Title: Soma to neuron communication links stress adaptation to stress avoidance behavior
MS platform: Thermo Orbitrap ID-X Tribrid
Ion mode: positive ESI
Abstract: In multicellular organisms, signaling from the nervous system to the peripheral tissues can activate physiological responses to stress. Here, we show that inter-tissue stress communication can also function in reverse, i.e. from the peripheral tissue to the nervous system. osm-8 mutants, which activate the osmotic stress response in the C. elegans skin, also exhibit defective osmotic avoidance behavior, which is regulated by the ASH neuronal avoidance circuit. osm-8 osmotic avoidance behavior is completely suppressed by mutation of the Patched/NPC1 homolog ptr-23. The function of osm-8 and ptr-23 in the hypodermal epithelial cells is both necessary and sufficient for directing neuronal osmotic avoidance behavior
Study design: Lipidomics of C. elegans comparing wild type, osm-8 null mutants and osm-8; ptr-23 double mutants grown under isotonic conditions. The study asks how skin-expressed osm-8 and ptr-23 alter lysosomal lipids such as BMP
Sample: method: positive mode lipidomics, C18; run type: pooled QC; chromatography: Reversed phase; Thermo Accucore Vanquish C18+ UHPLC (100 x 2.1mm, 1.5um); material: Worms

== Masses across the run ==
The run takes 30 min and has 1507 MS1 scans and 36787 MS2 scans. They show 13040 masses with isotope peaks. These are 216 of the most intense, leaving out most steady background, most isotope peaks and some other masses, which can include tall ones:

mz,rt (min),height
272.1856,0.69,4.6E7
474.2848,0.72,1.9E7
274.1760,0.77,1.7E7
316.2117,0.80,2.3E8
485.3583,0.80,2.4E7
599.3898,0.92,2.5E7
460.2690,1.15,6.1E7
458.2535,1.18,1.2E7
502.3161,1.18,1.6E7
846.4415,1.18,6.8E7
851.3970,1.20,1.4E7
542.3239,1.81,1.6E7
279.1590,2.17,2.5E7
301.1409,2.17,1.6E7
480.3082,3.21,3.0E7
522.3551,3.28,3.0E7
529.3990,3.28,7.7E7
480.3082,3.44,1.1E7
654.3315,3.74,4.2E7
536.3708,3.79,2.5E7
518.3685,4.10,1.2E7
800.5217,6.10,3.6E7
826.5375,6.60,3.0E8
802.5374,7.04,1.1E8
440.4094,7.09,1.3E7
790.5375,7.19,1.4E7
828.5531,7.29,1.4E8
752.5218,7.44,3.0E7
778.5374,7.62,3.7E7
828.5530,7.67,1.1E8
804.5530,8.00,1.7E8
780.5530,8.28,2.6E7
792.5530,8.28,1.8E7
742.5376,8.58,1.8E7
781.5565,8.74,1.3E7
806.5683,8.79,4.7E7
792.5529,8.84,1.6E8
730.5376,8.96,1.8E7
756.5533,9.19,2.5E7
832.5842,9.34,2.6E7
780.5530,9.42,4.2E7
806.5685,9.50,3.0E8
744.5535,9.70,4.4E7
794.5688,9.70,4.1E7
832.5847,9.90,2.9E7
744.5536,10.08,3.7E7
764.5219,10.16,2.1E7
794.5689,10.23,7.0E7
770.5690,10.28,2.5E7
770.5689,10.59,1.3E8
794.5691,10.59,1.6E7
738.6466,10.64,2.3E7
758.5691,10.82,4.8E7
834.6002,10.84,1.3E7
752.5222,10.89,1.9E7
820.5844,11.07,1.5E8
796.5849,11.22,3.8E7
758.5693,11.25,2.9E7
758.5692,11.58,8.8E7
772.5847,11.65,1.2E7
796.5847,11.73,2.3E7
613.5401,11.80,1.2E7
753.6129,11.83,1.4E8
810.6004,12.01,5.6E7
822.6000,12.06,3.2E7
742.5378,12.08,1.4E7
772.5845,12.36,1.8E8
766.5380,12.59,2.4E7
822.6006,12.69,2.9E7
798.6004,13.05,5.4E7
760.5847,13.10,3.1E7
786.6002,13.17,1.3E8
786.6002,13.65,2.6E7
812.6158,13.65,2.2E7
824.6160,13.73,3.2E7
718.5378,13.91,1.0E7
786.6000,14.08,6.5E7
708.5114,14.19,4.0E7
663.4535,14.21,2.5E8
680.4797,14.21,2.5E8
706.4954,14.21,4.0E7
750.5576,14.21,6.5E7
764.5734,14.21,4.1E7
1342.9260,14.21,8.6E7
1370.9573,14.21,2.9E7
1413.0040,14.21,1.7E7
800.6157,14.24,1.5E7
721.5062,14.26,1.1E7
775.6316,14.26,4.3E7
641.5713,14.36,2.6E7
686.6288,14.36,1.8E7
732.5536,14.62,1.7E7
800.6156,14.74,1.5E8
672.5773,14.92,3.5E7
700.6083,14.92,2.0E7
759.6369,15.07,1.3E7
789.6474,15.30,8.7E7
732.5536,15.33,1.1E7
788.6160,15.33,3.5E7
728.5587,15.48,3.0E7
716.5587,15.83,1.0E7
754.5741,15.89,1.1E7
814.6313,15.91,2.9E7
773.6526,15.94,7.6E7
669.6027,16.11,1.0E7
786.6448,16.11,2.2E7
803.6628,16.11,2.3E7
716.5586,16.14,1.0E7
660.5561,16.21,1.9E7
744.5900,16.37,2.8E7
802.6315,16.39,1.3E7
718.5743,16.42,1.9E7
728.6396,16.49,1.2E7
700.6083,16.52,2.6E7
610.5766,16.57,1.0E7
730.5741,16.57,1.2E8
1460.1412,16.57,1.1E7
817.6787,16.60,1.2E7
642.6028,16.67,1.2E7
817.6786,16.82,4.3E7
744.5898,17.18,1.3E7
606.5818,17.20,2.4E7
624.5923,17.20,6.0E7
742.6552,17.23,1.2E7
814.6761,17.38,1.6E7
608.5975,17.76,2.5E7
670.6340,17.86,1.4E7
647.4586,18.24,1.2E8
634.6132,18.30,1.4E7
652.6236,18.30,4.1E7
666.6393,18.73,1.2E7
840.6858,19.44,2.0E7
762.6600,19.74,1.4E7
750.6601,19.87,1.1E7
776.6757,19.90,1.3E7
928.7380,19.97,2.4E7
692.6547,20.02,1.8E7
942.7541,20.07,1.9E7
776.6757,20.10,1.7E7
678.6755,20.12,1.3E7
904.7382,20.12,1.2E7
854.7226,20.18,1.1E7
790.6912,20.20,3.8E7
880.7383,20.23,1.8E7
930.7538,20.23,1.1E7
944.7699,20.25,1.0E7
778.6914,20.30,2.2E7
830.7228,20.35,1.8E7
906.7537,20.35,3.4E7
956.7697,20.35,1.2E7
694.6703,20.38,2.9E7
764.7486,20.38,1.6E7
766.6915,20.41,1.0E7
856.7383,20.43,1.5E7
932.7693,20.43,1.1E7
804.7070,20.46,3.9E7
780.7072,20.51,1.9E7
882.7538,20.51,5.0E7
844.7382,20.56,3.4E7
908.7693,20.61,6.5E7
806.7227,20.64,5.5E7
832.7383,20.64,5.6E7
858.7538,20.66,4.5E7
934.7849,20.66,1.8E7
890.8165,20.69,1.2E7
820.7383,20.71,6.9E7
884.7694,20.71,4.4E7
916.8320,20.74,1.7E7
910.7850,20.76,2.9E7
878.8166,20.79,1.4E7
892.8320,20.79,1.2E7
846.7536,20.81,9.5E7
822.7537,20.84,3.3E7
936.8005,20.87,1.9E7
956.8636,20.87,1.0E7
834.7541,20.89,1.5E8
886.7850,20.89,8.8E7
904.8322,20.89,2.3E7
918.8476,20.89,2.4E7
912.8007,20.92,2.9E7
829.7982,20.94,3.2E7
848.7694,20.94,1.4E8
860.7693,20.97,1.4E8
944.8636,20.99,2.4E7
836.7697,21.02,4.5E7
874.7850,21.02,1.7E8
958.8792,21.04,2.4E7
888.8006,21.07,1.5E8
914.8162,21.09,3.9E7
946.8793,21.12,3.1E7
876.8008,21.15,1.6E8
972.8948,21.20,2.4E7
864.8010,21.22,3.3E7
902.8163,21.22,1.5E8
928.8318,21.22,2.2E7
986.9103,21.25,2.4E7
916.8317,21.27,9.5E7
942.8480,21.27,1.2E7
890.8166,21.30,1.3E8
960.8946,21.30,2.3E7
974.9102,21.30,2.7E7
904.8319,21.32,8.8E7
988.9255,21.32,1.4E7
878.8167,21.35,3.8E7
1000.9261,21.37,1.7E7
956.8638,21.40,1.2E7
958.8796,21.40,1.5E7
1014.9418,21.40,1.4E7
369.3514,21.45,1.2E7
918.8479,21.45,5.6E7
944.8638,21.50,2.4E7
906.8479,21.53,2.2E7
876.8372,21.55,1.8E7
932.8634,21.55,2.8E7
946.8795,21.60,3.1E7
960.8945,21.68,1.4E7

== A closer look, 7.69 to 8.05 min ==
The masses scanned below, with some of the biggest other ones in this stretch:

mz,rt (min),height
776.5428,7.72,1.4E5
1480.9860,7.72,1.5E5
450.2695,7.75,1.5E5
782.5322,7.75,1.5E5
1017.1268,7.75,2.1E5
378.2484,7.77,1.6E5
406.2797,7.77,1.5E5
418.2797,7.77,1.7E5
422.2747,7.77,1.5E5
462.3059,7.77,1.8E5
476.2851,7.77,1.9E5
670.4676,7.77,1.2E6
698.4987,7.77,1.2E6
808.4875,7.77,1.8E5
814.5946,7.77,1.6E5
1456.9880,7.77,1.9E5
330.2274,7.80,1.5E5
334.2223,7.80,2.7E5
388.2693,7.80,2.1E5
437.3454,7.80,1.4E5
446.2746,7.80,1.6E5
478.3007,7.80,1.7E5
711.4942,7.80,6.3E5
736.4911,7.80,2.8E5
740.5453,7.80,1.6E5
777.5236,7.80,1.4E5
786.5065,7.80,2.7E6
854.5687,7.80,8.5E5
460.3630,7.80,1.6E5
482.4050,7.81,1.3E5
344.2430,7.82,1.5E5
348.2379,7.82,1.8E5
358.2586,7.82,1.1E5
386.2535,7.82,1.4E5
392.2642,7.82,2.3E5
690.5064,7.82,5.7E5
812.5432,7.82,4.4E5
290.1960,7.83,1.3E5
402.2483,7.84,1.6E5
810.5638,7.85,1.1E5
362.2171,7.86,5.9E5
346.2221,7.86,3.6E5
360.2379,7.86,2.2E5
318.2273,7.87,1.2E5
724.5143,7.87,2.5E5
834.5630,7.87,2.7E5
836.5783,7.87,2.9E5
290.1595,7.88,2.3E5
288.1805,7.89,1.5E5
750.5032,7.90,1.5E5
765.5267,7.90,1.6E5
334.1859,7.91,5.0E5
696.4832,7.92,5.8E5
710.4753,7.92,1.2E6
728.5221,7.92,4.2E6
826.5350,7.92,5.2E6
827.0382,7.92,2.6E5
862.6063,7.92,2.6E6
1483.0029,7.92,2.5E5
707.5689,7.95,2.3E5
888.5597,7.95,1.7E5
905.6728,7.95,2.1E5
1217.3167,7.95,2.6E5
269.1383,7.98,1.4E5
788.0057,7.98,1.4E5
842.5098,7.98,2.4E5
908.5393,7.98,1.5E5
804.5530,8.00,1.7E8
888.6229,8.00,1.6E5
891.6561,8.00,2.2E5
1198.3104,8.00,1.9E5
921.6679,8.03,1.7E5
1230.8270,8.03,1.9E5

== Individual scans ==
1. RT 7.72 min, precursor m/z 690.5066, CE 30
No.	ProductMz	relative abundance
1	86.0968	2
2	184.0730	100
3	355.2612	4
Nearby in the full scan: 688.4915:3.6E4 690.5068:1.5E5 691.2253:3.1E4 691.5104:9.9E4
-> Level 3: PC 29:1 | C37H72NO8P | [M+H]+. Sum composition; the individual chains are not resolved.
Peaks:
  m/z 184.0730 C5H15NO4P+

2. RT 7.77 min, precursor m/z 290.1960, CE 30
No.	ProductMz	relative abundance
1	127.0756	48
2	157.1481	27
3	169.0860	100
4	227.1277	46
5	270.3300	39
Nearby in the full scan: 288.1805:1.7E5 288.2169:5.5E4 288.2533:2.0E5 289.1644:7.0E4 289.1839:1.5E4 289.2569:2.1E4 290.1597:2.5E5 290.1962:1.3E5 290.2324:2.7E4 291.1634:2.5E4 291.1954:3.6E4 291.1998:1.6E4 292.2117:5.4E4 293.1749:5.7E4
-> Ion formula probably C14H28NO5+. This scan alone may not settle the call. Some main peaks are unassigned, so the spectrum may be mixed. The spectrum may be mixed.

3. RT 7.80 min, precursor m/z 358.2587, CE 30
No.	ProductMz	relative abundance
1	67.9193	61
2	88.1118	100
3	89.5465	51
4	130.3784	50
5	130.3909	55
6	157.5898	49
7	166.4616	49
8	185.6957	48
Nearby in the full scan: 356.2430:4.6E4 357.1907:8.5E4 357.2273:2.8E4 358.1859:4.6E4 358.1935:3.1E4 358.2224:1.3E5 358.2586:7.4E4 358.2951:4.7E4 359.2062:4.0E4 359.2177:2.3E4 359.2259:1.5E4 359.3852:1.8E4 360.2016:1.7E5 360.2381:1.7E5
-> Ion formula probably C19H36NO5+. This ion alone may not settle the call. Some main peaks are unassigned, so the spectrum may be mixed. The spectrum may be mixed.

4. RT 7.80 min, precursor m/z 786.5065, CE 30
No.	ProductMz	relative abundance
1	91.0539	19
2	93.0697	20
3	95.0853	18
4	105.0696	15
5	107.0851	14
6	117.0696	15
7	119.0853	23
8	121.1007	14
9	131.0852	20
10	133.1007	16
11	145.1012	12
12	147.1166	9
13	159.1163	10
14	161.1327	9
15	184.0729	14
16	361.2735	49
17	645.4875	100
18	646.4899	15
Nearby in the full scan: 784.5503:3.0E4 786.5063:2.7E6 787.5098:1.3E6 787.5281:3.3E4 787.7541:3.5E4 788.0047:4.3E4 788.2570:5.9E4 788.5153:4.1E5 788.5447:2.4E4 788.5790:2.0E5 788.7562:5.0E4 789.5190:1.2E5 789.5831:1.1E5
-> Ion formula C45H73NO8P+; adduct and structure open. Class: Glycerophospholipids.
Peaks:
  m/z 645.4875 C43H65O4+ (loss of C2H8NO4P)
  m/z 361.2735 C23H37O3+
  m/z 184.0729 C5H15NO4P+
  m/z 161.1327 C12H17+
  m/z 159.1163 C12H15+
  m/z 147.1166 C11H15+
  m/z 145.1012 C11H13+
  m/z 133.1007 C10H13+
  m/z 131.0852 C10H11+
  m/z 121.1007 C9H13+
  m/z 119.0853 C9H11+
  m/z 117.0696 C9H9+
  m/z 107.0851 C8H11+
  m/z 105.0696 C8H9+
  m/z 95.0853 C7H11+
  m/z 93.0697 C7H9+
  m/z 91.0539 C7H7+

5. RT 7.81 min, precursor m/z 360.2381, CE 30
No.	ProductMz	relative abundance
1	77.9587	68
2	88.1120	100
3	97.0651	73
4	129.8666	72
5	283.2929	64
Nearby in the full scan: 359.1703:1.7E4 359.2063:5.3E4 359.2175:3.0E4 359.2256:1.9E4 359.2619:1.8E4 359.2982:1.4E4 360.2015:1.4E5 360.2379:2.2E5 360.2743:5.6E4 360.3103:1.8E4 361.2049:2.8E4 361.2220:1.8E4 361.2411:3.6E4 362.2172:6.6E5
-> Ion formula probably C18H34NO6+. This scan alone may not settle the call. Some main peaks are unassigned, so the spectrum may be mixed. The spectrum may be mixed.

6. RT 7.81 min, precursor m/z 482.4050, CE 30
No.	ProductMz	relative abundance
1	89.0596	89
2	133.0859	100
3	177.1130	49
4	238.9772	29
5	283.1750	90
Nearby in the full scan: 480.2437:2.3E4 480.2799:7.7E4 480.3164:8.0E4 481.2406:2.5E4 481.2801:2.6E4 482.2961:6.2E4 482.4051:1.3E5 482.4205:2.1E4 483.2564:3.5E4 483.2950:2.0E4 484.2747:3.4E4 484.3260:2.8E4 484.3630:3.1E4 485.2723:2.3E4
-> Tentatively CCCCCCCCCCCCCOCCOCCOCCOCCOCCOCCO or a related isomer (C25H52O7, [M+NH4]+). Class: Organooxygen compounds.
Possible structures for C25H52O7 [M+NH4]+ (probability):
  CCCCCCCCCCCCCOCCOCCOCCOCCOCCOCCO 0.45
  other 0.55
Peaks:
  m/z 283.1750 C12H27O7+ (loss of C13H29N)

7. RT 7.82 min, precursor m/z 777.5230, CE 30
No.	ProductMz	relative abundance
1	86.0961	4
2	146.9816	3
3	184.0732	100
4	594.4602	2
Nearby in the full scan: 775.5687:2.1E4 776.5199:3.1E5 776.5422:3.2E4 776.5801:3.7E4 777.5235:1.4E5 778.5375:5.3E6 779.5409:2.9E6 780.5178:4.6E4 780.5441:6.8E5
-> Ion formula C42H76NNaO8P+; adduct and structure open. The selected precursor is its M+1 isotope peak.

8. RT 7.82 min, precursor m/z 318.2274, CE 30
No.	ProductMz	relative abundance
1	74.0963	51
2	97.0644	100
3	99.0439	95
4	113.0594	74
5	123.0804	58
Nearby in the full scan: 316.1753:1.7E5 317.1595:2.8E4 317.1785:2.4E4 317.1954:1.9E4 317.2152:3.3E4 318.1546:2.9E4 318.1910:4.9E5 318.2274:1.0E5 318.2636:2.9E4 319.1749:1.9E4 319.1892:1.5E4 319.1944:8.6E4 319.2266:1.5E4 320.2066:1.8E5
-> Ion formula C16H32NO5+; adduct and structure open.
Peaks:
  m/z 123.0804 C8H11O+
  m/z 113.0594 C6H9O2+
  m/z 99.0439 C5H7O2+
  m/z 97.0644 C6H9O+
  m/z 74.0963 C4H12N+

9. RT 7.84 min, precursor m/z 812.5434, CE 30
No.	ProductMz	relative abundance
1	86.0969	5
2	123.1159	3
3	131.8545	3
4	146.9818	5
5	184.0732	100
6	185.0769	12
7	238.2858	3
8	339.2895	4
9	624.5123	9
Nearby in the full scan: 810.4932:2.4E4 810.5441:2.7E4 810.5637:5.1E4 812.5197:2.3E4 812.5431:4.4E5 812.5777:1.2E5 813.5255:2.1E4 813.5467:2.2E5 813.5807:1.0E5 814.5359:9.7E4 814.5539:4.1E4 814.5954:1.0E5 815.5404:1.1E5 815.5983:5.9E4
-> Ion formula C44H79NO10P+; adduct and structure open. Class: Glycerophospholipids. This scan alone may not settle the call.
Peaks:
  m/z 339.2895 C21H39O3+
  m/z 184.0732 C5H15NO4P+
  m/z 86.0969 C5H12N+

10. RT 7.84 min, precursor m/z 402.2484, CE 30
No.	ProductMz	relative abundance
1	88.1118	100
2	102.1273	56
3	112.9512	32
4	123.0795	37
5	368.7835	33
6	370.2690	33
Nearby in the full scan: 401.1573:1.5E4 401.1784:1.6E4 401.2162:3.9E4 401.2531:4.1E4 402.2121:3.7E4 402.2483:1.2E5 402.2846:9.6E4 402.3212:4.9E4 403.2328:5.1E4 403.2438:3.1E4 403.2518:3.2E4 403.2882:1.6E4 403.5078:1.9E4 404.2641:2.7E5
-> Ion formula probably C20H36NO7+. This ion alone may not settle the call. The spectrum may be mixed.
Peaks:
  m/z 123.0795 C8H11O+
  m/z 102.1273 C6H16N+
  m/z 88.1118 C5H14N+

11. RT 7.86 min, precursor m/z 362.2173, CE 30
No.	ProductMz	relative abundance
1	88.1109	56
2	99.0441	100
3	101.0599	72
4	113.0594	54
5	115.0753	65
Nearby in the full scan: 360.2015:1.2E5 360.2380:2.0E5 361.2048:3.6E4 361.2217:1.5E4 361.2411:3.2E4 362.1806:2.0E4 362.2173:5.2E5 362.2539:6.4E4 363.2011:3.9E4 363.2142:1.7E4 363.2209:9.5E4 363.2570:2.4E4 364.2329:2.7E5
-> Ion formula probably C17H32NO7+.
Peaks:
  m/z 115.0753 C6H11O2+
  m/z 113.0594 C6H9O2+
  m/z 101.0599 C5H9O2+
  m/z 99.0441 C5H7O2+

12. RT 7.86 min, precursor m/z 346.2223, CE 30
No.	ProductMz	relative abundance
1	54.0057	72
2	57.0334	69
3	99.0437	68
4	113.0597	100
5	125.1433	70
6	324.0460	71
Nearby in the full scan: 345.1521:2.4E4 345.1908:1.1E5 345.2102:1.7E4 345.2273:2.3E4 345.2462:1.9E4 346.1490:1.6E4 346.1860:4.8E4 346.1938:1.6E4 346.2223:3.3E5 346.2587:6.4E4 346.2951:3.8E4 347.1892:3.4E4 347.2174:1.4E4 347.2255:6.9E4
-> Ion formula probably C17H32NO6+. This scan alone may not settle the call.
Peaks:
  m/z 113.0597 C6H9O2+
  m/z 99.0437 C5H7O2+
  m/z 57.0334 C3H5O+

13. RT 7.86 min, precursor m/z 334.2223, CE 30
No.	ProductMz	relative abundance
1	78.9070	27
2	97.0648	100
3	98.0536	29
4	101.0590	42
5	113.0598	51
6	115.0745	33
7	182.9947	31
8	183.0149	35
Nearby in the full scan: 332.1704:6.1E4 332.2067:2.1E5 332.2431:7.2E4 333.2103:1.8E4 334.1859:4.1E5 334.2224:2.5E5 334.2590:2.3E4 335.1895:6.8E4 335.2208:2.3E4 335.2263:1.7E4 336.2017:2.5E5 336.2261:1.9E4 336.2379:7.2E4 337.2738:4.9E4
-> Ion formula probably C16H32NO6+. The spectrum may be mixed.
Peaks:
  m/z 115.0745 C6H11O2+
  m/z 113.0598 C6H9O2+
  m/z 101.0590 C5H9O2+
  m/z 97.0648 C6H9O+

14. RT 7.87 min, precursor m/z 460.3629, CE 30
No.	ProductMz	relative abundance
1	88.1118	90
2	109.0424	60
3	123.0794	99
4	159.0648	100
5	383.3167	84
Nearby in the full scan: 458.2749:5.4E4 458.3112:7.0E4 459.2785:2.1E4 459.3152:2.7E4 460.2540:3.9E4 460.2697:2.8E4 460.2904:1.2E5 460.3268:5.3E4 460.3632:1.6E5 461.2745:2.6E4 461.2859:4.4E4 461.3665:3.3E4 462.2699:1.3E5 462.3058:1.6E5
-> Ion formula probably C25H50NO6+. The spectrum may be mixed.
Peaks:
  m/z 159.0648 C7H11O4+
  m/z 123.0794 C8H11O+

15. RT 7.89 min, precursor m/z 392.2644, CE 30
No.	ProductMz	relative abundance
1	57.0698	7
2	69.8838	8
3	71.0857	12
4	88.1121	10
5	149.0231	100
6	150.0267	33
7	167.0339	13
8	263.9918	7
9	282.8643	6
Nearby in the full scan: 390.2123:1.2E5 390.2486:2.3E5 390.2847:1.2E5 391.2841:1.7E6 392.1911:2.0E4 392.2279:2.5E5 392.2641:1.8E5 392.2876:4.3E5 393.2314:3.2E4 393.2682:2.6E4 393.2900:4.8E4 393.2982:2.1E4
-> By mass alone: 88.1121 C5H14N+, 71.0857 C5H11+, 57.0698 C4H9+. The spectrum may be mixed.

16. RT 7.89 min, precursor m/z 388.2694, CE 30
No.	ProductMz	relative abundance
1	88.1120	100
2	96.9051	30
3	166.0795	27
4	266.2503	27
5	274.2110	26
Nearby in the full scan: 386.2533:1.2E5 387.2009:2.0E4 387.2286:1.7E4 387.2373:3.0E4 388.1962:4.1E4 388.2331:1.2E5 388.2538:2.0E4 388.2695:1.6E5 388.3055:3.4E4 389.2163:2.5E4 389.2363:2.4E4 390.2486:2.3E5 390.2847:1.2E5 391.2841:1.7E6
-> Ion formula probably C20H38NO6+. This scan alone may not settle the call. The spectrum may be mixed.

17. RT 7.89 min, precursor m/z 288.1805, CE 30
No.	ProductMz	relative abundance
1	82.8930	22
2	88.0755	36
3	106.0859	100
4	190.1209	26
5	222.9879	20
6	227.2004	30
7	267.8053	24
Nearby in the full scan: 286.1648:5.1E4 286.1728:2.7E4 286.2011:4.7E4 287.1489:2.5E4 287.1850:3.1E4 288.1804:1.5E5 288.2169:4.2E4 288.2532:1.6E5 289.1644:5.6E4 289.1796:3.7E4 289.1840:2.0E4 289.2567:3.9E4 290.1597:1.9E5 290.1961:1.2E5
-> Ion formula C14H26NO5+; adduct and structure open. This scan alone may not settle the call. The spectrum may be mixed.
Peaks:
  m/z 106.0859 C4H12NO2+ (loss of C10H14O3)
  m/z 88.0755 C4H10NO+

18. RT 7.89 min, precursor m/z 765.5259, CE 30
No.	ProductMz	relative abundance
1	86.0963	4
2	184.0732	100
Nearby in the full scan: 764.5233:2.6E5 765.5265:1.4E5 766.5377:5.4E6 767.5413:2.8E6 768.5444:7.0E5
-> Tentatively CCC=CCC=CCC=CCCCCCCCC(=O)OC(COC(=O)CCCCC=CCC=CCC=CCCCCC)COP(=O)(O)OCCN(C)C or a related isomer (C43H74NO8P, [M+H]+). The selected precursor is its M+1 isotope peak.

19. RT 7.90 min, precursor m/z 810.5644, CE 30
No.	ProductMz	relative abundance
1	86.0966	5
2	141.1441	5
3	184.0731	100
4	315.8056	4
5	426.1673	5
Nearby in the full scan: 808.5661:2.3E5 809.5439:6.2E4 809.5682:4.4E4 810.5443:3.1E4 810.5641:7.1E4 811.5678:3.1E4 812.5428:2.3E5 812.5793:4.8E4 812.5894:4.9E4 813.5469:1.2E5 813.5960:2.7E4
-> Ion C45H81NO9P+, likely [M+H]+ of C45H80NO9P; structure open.
Peaks:
  m/z 426.1673 C20H29NO7P+
  m/z 184.0731 C5H15NO4P+
  m/z 86.0966 C5H12N+

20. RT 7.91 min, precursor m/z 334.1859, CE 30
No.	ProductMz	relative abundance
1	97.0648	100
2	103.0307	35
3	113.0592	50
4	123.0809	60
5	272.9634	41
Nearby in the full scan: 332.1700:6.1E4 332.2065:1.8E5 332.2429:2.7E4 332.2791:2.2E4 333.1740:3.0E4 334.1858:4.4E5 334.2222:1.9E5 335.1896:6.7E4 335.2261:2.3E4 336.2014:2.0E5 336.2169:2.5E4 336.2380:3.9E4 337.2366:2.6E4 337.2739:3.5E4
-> Ion C15H28NO7+, likely [M+NH4]+ of C15H24O7; structure open. This scan alone may not settle the call.
Peaks:
  m/z 123.0809 C8H11O+
  m/z 113.0592 C6H9O2+
  m/z 97.0648 C6H9O+

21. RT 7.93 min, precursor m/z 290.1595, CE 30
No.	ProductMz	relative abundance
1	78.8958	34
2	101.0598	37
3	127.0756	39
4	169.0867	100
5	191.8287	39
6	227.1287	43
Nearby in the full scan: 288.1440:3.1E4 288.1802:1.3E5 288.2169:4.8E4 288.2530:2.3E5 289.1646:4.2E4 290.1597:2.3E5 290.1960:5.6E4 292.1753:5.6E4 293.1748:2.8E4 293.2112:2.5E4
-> Ion formula probably C13H24NO6+. This scan alone may not settle the call.

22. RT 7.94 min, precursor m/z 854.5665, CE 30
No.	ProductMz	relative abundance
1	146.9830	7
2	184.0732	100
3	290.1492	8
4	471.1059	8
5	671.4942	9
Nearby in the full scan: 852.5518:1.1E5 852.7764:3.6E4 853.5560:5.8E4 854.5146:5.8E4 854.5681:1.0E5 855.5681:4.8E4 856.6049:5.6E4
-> Lipid PC 42:10 (C50H80NO8P, [M+H]+); chains and positions are not fixed. This scan alone may not settle the call.
Peaks:
  m/z 184.0732 C5H15NO4P+
  m/z 146.9830 C4H4O4P+

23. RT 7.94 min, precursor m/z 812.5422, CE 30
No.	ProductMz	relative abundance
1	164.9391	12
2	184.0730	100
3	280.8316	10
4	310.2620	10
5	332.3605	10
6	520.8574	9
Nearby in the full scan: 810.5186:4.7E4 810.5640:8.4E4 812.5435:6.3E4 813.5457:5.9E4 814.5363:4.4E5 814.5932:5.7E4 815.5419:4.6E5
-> A weak lead: PC 36:5;O2, C44H78NO10P, [M+H]+.
Peaks:
  m/z 184.0730 C5H15NO4P+

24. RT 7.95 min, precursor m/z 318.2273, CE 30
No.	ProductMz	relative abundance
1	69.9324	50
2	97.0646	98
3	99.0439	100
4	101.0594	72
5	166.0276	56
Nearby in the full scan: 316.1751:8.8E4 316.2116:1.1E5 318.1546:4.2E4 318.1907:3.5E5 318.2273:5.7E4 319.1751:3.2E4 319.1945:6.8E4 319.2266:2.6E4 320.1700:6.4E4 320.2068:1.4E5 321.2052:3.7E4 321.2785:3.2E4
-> Ion formula probably C16H32NO5+. This scan alone may not settle the call. The spectrum may be mixed.
Peaks:
  m/z 101.0594 C5H9O2+
  m/z 99.0439 C5H7O2+
  m/z 97.0646 C6H9O+

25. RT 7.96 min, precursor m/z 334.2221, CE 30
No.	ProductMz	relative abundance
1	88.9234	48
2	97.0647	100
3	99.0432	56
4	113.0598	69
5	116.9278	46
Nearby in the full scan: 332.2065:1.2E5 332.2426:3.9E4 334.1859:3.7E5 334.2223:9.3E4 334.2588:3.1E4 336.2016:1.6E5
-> Ion formula probably C16H32NO6+. This scan alone may not settle the call. The spectrum may be mixed.
Peaks:
  m/z 113.0598 C6H9O2+
  m/z 99.0432 C5H7O2+
  m/z 97.0647 C6H9O+

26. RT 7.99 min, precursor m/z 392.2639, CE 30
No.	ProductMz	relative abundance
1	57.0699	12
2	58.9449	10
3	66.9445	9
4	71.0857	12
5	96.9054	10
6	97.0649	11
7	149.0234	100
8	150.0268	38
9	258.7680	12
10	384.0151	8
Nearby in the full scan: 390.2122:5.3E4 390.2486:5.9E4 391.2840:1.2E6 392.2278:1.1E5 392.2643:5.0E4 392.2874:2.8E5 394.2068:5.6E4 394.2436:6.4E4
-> Ion formula probably C19H38NO7+. This ion alone may not settle the call. The spectrum may be mixed.
Peaks:
  m/z 149.0234 C8H5O3+
  m/z 97.0649 C6H9O+
  m/z 71.0857 C5H11+
  m/z 57.0699 C4H9+

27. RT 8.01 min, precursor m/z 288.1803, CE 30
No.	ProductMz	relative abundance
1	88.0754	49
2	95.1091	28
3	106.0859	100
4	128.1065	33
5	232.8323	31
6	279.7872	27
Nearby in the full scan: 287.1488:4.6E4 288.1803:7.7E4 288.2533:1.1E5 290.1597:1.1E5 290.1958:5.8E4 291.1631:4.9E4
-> Ion formula probably C14H26NO5+. The spectrum may be mixed.
Peaks:
  m/z 128.1065 C7H14NO+ (loss of C7H12O4)
  m/z 106.0859 C4H12NO2+ (loss of C10H14O3)
  m/z 88.0754 C4H10NO+

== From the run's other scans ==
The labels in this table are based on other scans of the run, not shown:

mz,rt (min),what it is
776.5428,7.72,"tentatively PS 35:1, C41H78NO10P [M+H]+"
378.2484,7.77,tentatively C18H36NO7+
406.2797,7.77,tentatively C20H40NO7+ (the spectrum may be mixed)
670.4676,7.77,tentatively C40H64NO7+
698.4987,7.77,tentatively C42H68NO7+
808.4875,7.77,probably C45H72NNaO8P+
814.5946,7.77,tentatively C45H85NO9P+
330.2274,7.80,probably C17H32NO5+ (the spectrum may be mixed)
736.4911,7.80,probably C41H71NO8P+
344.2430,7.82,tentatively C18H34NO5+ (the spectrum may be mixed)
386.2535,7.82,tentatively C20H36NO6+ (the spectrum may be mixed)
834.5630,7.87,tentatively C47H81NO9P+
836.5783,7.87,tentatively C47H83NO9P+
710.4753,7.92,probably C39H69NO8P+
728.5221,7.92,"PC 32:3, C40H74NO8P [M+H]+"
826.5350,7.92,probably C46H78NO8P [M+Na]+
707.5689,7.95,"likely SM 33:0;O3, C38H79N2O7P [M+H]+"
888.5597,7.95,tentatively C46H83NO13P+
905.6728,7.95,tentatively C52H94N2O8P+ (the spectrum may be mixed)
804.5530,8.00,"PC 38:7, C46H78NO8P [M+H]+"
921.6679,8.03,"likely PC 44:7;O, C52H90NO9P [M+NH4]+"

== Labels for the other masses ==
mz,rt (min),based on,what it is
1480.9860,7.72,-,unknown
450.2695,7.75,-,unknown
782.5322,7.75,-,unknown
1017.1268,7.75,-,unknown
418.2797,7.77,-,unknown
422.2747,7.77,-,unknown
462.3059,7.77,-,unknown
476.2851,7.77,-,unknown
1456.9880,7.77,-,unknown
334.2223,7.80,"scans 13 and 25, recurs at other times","tentatively C16H32NO6+ (the spectrum may be mixed) (perhaps background, or a peak's tail)"
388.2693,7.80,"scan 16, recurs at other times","tentatively C20H38NO6+ (the spectrum may be mixed) (perhaps background, or a peak's tail)"
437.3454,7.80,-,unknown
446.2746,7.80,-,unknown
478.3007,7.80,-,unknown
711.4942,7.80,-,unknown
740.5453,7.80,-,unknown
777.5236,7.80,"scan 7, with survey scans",probably an isotope peak of 776.5198
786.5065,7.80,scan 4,C45H73NO8P+
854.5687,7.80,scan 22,"likely PC 42:10, C50H80NO8P [M+H]+"
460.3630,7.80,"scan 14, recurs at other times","tentatively C25H50NO6+ (the spectrum may be mixed) (perhaps background, or a peak's tail)"
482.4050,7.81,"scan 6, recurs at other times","tentatively CCCCCCCCCCCCCOCCOCCOCCOCCOCCOCCO or an isomer, C25H52O7 [M+NH4]+, usually a lab contaminant (perhaps background, or a peak's tail)"
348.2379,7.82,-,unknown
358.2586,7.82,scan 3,tentatively C19H36NO5+ (the spectrum may be mixed)
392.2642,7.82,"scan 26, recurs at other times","tentatively C19H38NO7+ (the spectrum may be mixed) (perhaps background, or a peak's tail)"
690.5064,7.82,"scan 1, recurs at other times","PC 29:1, C37H72NO8P [M+H]+ (perhaps background, or a peak's tail)"
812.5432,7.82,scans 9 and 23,"tentatively PC 36:5;O2, C44H78NO10P [M+H]+"
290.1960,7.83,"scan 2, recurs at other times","tentatively C14H28NO5+ (the spectrum may be mixed) (perhaps background, or a peak's tail)"
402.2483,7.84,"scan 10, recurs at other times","tentatively C20H36NO7+ (the spectrum may be mixed) (perhaps background, or a peak's tail)"
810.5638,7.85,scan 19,probably C45H80NO9P [M+H]+
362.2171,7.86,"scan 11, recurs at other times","tentatively C17H32NO7+ (perhaps background, or a peak's tail)"
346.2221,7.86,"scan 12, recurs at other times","tentatively C17H32NO6+ (perhaps background, or a peak's tail)"
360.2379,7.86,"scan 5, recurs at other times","tentatively C18H34NO6+ (the spectrum may be mixed) (perhaps background, or a peak's tail)"
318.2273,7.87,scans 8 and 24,C16H32NO5+
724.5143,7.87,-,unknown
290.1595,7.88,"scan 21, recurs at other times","tentatively C13H24NO6+ (perhaps background, or a peak's tail)"
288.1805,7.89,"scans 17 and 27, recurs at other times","probably C14H26NO5+ (the spectrum may be mixed) (perhaps background, or a peak's tail)"
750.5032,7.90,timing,probably [M+Na]+ of the molecule that gives 728.5221 (PC 32:3)
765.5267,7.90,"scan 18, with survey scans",probably an isotope peak of 764.5229
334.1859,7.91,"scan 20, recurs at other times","probably C15H24O7 [M+NH4]+ (perhaps background, or a peak's tail)"
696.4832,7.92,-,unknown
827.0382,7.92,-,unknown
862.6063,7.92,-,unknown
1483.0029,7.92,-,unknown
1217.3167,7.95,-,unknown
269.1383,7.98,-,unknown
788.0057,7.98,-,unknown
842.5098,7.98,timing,probably [M+K]+ of the molecule that gives 804.5530 (PC 38:7)
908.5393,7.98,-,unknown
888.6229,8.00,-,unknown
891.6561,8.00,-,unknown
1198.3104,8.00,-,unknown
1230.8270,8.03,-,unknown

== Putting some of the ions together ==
- At 7.92 min, 2 masses probably come from one molecule, PC 32:3 (C40H74NO8P): 728.5221 [M+H]+ and 750.5032 [M+Na]+.
- At 8.00 min, 2 masses probably come from one molecule, PC 38:7 (C46H78NO8P): 804.5530 [M+H]+ and 842.5098 [M+K]+.